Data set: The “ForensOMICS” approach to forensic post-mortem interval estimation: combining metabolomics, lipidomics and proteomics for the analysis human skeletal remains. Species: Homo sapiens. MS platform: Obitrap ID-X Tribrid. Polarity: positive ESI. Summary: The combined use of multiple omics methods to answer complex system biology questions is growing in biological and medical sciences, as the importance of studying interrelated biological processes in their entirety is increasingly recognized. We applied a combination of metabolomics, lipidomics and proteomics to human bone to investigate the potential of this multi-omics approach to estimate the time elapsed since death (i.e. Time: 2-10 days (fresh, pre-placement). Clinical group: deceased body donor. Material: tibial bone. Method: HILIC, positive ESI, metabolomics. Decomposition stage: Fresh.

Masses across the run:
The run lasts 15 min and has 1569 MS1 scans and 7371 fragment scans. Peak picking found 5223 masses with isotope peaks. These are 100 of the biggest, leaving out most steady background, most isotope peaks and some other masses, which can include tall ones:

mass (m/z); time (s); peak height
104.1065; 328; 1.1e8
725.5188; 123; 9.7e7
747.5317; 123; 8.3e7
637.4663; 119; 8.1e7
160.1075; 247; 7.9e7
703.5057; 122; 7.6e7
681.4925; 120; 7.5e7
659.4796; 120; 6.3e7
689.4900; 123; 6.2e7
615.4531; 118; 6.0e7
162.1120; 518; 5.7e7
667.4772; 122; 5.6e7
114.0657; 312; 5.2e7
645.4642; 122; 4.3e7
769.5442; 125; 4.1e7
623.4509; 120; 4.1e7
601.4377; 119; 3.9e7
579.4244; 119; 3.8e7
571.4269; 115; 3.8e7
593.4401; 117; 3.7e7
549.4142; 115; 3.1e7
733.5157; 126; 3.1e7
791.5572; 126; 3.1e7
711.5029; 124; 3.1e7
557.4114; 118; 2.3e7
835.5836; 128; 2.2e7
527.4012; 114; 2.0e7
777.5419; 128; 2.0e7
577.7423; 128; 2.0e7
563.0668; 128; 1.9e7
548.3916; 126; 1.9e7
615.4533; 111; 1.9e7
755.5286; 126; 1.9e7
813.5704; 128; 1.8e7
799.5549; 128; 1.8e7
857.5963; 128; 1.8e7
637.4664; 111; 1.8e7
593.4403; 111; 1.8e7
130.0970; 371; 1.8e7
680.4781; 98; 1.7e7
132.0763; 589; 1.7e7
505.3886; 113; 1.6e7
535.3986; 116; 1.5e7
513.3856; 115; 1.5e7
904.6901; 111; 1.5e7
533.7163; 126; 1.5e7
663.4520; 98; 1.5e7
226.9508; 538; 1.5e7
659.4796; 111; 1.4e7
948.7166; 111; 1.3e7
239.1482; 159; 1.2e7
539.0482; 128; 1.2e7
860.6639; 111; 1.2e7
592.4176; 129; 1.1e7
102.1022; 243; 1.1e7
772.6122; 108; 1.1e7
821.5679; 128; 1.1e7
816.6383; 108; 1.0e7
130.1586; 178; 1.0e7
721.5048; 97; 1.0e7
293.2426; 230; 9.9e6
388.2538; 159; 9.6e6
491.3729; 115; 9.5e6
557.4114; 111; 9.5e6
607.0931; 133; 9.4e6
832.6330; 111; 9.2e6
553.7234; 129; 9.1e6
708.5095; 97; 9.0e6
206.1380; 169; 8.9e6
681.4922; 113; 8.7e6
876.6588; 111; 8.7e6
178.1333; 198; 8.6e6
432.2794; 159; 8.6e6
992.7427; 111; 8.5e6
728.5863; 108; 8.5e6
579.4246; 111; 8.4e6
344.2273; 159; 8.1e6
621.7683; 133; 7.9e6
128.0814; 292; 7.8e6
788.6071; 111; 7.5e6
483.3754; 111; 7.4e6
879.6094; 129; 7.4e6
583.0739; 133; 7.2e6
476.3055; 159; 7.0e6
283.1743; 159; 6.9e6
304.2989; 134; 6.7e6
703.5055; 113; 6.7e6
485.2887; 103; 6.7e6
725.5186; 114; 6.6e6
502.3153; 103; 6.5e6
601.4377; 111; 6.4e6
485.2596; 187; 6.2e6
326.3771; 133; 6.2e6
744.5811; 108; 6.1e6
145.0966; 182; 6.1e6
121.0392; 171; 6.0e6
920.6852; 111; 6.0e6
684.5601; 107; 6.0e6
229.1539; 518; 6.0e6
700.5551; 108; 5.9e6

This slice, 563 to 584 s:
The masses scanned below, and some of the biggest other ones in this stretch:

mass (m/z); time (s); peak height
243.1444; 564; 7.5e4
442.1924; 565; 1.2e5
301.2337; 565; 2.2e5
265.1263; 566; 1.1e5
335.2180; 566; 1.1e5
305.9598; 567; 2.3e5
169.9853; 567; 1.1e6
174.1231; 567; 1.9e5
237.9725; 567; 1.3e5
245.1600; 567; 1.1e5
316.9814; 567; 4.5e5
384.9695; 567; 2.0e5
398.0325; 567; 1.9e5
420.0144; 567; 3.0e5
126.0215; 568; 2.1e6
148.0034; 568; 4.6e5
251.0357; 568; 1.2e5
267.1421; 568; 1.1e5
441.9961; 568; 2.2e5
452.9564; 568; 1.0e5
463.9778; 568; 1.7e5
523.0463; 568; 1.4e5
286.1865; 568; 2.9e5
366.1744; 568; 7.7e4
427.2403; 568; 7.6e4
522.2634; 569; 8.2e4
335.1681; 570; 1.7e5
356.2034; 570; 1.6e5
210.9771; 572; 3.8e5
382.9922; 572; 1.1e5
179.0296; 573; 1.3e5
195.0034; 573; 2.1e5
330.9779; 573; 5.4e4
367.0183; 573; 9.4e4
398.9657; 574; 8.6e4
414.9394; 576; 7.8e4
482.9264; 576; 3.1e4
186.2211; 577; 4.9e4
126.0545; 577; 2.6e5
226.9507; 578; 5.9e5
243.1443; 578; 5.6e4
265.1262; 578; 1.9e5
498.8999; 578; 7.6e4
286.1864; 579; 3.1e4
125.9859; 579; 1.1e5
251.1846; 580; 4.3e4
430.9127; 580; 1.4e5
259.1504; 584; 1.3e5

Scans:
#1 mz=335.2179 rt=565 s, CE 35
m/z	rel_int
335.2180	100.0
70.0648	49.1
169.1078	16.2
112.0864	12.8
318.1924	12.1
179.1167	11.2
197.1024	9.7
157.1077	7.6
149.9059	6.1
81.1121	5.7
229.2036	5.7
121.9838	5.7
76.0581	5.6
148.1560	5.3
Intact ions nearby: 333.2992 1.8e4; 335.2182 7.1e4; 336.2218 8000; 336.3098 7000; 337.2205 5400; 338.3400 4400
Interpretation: Ion C16H27N6O2+, likely [M+H]+ of C16H26N6O2; structure open. Likely class: Carboxylic acids and derivatives.
Peak assignments:
- 70.0648: C4H8N+
- 112.0864: C5H10N3+
- 157.1077: C6H13N4O+
- 169.1078: C7H13N4O+
- 179.1167: C10H15N2O+
- 197.1024: C8H13N4O2+
- 335.2180: precursor
Ranked candidates for C16H26N6O2 [M+H]+:
- 0.22 NC(N)=NCCCC(N)C(=O)NCC(=O)NCCc1ccccc1 (in silico)
- 0.78 other

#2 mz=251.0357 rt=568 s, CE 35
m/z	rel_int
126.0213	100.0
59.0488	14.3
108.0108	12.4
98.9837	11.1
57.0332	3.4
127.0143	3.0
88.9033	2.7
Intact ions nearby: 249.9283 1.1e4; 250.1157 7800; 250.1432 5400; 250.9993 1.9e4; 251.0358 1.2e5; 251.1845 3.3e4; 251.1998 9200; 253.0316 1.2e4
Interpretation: The ion is C4H15N2O6S2+.
Peak assignments:
- 59.0488: C3H7O+
- 108.0108: C2H6NO2S+
- 126.0213: C2H8NO3S+

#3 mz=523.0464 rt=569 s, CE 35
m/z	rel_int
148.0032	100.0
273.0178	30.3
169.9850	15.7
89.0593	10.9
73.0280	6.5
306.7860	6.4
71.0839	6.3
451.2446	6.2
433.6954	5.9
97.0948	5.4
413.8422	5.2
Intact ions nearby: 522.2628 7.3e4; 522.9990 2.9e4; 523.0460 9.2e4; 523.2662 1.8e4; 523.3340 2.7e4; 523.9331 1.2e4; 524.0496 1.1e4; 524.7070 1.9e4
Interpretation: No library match. No confident formula.

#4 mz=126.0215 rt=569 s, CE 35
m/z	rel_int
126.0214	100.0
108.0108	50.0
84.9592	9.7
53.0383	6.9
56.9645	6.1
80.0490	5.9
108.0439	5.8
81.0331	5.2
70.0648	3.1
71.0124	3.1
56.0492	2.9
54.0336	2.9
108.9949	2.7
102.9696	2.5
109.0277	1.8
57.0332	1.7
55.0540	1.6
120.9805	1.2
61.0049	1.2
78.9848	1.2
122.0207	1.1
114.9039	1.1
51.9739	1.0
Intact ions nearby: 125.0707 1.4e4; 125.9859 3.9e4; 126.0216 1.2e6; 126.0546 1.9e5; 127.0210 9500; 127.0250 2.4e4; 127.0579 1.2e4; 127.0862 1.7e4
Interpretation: [M+H]+ of C2H7NO3S, probably Taurine, NCCS(=O)(=O)O. Likely class: Organic sulfonic acids and derivatives.
Peak assignments:
- 108.0108: C2H6NO2S+
- 108.9949: C2H5O3S+
- 126.0214: precursor
Ranked candidates for C2H7NO3S [M+H]+:
- 0.79 Taurine, NCCS(=O)(=O)O
- 0.21 other

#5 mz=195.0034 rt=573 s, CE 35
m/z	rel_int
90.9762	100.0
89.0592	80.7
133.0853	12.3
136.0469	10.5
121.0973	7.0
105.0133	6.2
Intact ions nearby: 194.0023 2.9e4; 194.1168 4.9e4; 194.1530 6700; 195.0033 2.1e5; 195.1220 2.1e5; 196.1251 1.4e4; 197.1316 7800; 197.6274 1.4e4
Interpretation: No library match. No confident formula. The spectrum may be mixed.

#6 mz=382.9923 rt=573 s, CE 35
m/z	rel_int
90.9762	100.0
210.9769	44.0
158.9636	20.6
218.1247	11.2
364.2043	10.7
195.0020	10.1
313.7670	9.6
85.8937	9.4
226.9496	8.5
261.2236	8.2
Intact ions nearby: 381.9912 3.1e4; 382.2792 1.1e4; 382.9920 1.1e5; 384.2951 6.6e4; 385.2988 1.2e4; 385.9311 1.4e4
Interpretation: Likely inorganic or metal-containing ion.

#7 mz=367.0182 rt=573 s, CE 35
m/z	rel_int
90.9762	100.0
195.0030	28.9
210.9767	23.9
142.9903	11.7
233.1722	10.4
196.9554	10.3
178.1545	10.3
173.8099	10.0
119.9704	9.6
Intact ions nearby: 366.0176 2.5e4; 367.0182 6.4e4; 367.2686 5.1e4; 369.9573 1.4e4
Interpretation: Likely inorganic or metal-containing ion.

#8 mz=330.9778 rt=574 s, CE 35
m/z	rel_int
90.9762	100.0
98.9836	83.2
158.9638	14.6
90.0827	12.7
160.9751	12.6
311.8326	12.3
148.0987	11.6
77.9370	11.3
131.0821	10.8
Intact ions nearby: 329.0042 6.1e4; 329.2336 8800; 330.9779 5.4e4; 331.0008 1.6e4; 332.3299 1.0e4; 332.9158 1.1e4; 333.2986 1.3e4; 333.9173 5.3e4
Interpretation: Likely inorganic or metal-containing ion.

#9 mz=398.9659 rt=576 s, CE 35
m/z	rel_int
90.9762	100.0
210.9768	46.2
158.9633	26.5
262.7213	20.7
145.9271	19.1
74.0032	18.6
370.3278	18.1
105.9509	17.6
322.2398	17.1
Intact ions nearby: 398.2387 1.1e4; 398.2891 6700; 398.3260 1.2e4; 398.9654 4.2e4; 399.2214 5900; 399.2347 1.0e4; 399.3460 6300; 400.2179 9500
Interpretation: Likely inorganic or metal-containing ion.

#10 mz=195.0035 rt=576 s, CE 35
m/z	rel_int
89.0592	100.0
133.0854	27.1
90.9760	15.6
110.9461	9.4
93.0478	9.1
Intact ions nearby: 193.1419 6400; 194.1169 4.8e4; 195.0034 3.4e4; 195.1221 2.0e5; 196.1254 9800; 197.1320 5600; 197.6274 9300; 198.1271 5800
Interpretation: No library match. No confident formula. The spectrum may be mixed.

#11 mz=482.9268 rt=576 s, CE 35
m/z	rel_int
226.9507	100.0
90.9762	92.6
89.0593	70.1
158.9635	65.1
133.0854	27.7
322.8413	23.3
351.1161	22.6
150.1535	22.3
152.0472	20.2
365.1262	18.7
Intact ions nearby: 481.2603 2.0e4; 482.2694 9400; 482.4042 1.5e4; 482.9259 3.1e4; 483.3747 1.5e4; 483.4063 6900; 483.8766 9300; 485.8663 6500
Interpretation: Likely inorganic or metal-containing ion. The spectrum may be mixed.

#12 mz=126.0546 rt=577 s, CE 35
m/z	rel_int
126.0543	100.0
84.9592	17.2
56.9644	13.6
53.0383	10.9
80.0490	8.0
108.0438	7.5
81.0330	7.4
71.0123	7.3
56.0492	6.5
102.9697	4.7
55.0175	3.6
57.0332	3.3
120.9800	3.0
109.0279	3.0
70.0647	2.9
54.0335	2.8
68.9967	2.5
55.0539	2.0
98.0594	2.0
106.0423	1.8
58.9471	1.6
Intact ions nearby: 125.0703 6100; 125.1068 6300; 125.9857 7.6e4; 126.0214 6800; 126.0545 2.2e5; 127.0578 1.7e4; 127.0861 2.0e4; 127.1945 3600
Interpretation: Ion C6H8NO2+, likely [M+H]+ of C6H7NO2; structure open.
Peak assignments:
- 53.0383: C4H5+
- 54.0335: C3H4N+
- 55.0175: C3H3O+
- 55.0539: C4H7+
- 56.0492: C3H6N+
- 57.0332: C3H5O+
- 68.9967: C3HO2+
- 70.0647: C4H8N+
- 71.0123: C3H3O2+
- 80.0490: C5H6N+
- 81.0330: C5H5O+
- 98.0594: C5H8NO+
- 108.0438: C6H6NO+
- 109.0279: C6H5O2+
- 126.0543: precursor
Ranked candidates for C6H7NO2 [M+H]+:
- 0.09 7-methyl-4H-1,4-oxazepin-5-one, CC1=CC(=O)NC=CO1
- 0.06 2-methyl-4H-1,4-oxazepin-5-one, CC1=CNC(=O)C=CO1
- 0.04 Cc1occc(=O)c1N (in silico)
- 0.03 2-methyl-1,4-oxazepin-6-ol, CC1=CN=CC(O)=CO1
- 0.03 Cc1c(N)occc1=O (in silico)
- 0.75 other

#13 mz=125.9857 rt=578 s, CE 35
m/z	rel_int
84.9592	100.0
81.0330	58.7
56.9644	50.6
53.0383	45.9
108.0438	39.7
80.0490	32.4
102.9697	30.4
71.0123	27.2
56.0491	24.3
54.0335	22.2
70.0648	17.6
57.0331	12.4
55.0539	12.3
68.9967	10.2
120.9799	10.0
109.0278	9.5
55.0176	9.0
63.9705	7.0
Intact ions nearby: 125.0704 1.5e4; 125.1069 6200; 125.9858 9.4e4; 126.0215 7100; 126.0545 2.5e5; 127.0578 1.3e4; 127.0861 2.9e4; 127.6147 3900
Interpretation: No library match. No confident formula. The spectrum may be mixed.

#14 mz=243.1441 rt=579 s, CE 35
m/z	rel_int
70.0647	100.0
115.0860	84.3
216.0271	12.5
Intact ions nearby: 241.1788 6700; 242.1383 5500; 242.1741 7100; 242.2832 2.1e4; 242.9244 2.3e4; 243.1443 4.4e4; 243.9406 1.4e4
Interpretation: Tentative composition C10H19N4O3+. Likely class: Carboxylic acids and derivatives.
Peak assignments:
- 70.0647: C4H8N+
- 115.0860: C5H11N2O+
Ranked candidates for C10H18N4O3 [M+H]+:
- 0.37 CC(NC(=O)CN)C(=O)N1CCCC1C(N)=O
- 0.63 other

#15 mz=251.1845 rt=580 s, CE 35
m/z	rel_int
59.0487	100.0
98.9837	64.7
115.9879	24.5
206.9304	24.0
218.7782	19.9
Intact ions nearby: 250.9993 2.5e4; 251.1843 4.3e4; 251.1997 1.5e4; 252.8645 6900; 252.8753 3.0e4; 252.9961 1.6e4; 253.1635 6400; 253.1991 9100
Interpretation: Tentative composition C12H27O5+. Much of the strong signal is not assigned to this ion.

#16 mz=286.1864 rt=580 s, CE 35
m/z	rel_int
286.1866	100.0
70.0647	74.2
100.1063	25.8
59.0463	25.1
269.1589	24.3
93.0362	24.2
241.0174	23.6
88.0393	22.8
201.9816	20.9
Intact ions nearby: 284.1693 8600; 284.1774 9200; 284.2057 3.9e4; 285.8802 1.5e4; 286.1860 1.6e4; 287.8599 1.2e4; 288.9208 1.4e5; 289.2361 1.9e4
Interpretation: The ion is C12H24N5O3+. A better scan would help confirm this.
Peak assignments:
- 70.0647: C4H8N+
- 88.0393: C3H6NO2+
- 269.1589: C12H21N4O3+
- 286.1866: precursor

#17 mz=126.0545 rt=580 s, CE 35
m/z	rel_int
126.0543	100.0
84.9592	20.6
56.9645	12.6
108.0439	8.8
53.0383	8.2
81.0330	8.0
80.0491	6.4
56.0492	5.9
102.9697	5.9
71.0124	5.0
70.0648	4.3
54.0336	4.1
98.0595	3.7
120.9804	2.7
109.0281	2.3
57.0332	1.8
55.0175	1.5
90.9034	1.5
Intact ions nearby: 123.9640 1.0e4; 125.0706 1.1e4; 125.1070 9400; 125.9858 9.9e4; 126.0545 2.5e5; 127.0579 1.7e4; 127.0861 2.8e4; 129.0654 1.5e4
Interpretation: Ion C6H8NO2+, likely [M+H]+ of C6H7NO2; structure open.
Peak assignments:
- 53.0383: C4H5+
- 54.0336: C3H4N+
- 55.0175: C3H3O+
- 56.0492: C3H6N+
- 57.0332: C3H5O+
- 70.0648: C4H8N+
- 71.0124: C3H3O2+
- 80.0491: C5H6N+
- 81.0330: C5H5O+
- 98.0595: C5H8NO+
- 108.0439: C6H6NO+
- 109.0281: C6H5O2+
- 126.0543: precursor
Ranked candidates for C6H7NO2 [M+H]+:
- 0.09 7-methyl-4H-1,4-oxazepin-5-one, CC1=CC(=O)NC=CO1
- 0.06 2-methyl-4H-1,4-oxazepin-5-one, CC1=CNC(=O)C=CO1
- 0.04 Cc1occc(=O)c1N (in silico)
- 0.03 2-methyl-1,4-oxazepin-6-ol, CC1=CN=CC(O)=CO1
- 0.03 Cc1c(N)occc1=O (in silico)
- 0.75 other

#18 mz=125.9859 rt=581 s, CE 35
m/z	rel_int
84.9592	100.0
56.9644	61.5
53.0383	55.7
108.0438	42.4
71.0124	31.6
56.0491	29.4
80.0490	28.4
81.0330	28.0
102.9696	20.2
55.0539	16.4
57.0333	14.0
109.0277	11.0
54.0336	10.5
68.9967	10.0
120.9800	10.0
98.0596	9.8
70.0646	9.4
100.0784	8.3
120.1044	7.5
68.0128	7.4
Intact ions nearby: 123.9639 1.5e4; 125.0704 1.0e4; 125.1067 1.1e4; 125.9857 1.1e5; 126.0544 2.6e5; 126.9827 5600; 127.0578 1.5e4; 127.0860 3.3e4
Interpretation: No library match. No confident formula. The spectrum may be mixed.

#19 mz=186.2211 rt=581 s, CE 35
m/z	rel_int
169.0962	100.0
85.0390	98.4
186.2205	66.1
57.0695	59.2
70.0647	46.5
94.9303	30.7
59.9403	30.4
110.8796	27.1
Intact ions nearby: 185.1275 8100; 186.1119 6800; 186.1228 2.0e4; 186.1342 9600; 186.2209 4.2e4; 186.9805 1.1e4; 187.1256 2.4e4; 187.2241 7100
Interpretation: Tentative composition C12H28N+. Much of the strong signal is not assigned to this ion.

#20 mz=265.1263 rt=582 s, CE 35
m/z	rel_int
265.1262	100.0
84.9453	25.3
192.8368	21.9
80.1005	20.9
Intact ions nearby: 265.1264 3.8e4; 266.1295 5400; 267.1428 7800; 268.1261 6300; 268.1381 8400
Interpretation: Tentative composition C10H18N4NaO3+. A better scan would help confirm this.

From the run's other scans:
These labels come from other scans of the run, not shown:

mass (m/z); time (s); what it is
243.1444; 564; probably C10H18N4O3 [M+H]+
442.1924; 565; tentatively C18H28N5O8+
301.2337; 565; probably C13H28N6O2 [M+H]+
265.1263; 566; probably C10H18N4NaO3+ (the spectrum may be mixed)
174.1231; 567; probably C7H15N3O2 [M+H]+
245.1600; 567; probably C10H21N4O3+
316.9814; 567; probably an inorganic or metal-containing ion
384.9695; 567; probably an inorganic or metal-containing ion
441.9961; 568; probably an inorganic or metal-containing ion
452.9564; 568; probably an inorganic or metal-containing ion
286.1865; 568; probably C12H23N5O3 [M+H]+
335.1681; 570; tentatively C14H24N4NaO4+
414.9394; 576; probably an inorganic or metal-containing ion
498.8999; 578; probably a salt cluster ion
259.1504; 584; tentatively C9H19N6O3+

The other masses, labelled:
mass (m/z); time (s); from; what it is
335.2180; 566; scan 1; probably C16H26N6O2 [M+H]+
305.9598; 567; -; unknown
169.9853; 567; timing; probably [M+2Na-H]+ of the molecule that gives 126.0215 (likely Taurine)
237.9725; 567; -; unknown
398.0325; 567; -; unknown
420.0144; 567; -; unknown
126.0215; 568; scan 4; likely Taurine, C2H7NO3S [M+H]+
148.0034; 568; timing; probably [M+Na]+ of the molecule that gives 126.0215 (likely Taurine)
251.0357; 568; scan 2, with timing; probably [2M+H]+ of the molecule that gives 126.0215 (likely Taurine)
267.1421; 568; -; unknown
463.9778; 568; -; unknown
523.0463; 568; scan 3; unknown
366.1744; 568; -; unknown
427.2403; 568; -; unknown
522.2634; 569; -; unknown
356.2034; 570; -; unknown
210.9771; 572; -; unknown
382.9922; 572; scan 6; probably an inorganic or metal-containing ion
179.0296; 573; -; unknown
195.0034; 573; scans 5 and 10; unknown
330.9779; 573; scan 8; probably an inorganic or metal-containing ion
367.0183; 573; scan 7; probably an inorganic or metal-containing ion
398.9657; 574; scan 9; probably an inorganic or metal-containing ion
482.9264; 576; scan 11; probably an inorganic or metal-containing ion
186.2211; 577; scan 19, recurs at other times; tentatively C12H28N+ (the spectrum may be mixed) (perhaps background, or a peak's tail)
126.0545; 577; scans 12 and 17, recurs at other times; probably C6H7NO2 [M+H]+ (perhaps background, or a peak's tail)
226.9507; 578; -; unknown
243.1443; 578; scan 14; tentatively C10H19N4O3+
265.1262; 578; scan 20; tentatively C10H18N4NaO3+
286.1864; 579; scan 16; probably C12H24N5O3+
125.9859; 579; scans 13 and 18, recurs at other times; unknown (perhaps background, or a peak's tail)
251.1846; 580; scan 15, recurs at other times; tentatively C12H27O5+ (the spectrum may be mixed) (perhaps background, or a peak's tail)
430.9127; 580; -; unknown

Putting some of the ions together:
- At 568 s, 4 masses probably come from one molecule, likely Taurine (C2H7NO3S): 126.0215 [M+H]+, 148.0034 [M+Na]+, 169.9853 [M+2Na-H]+ and 251.0357 [2M+H]+.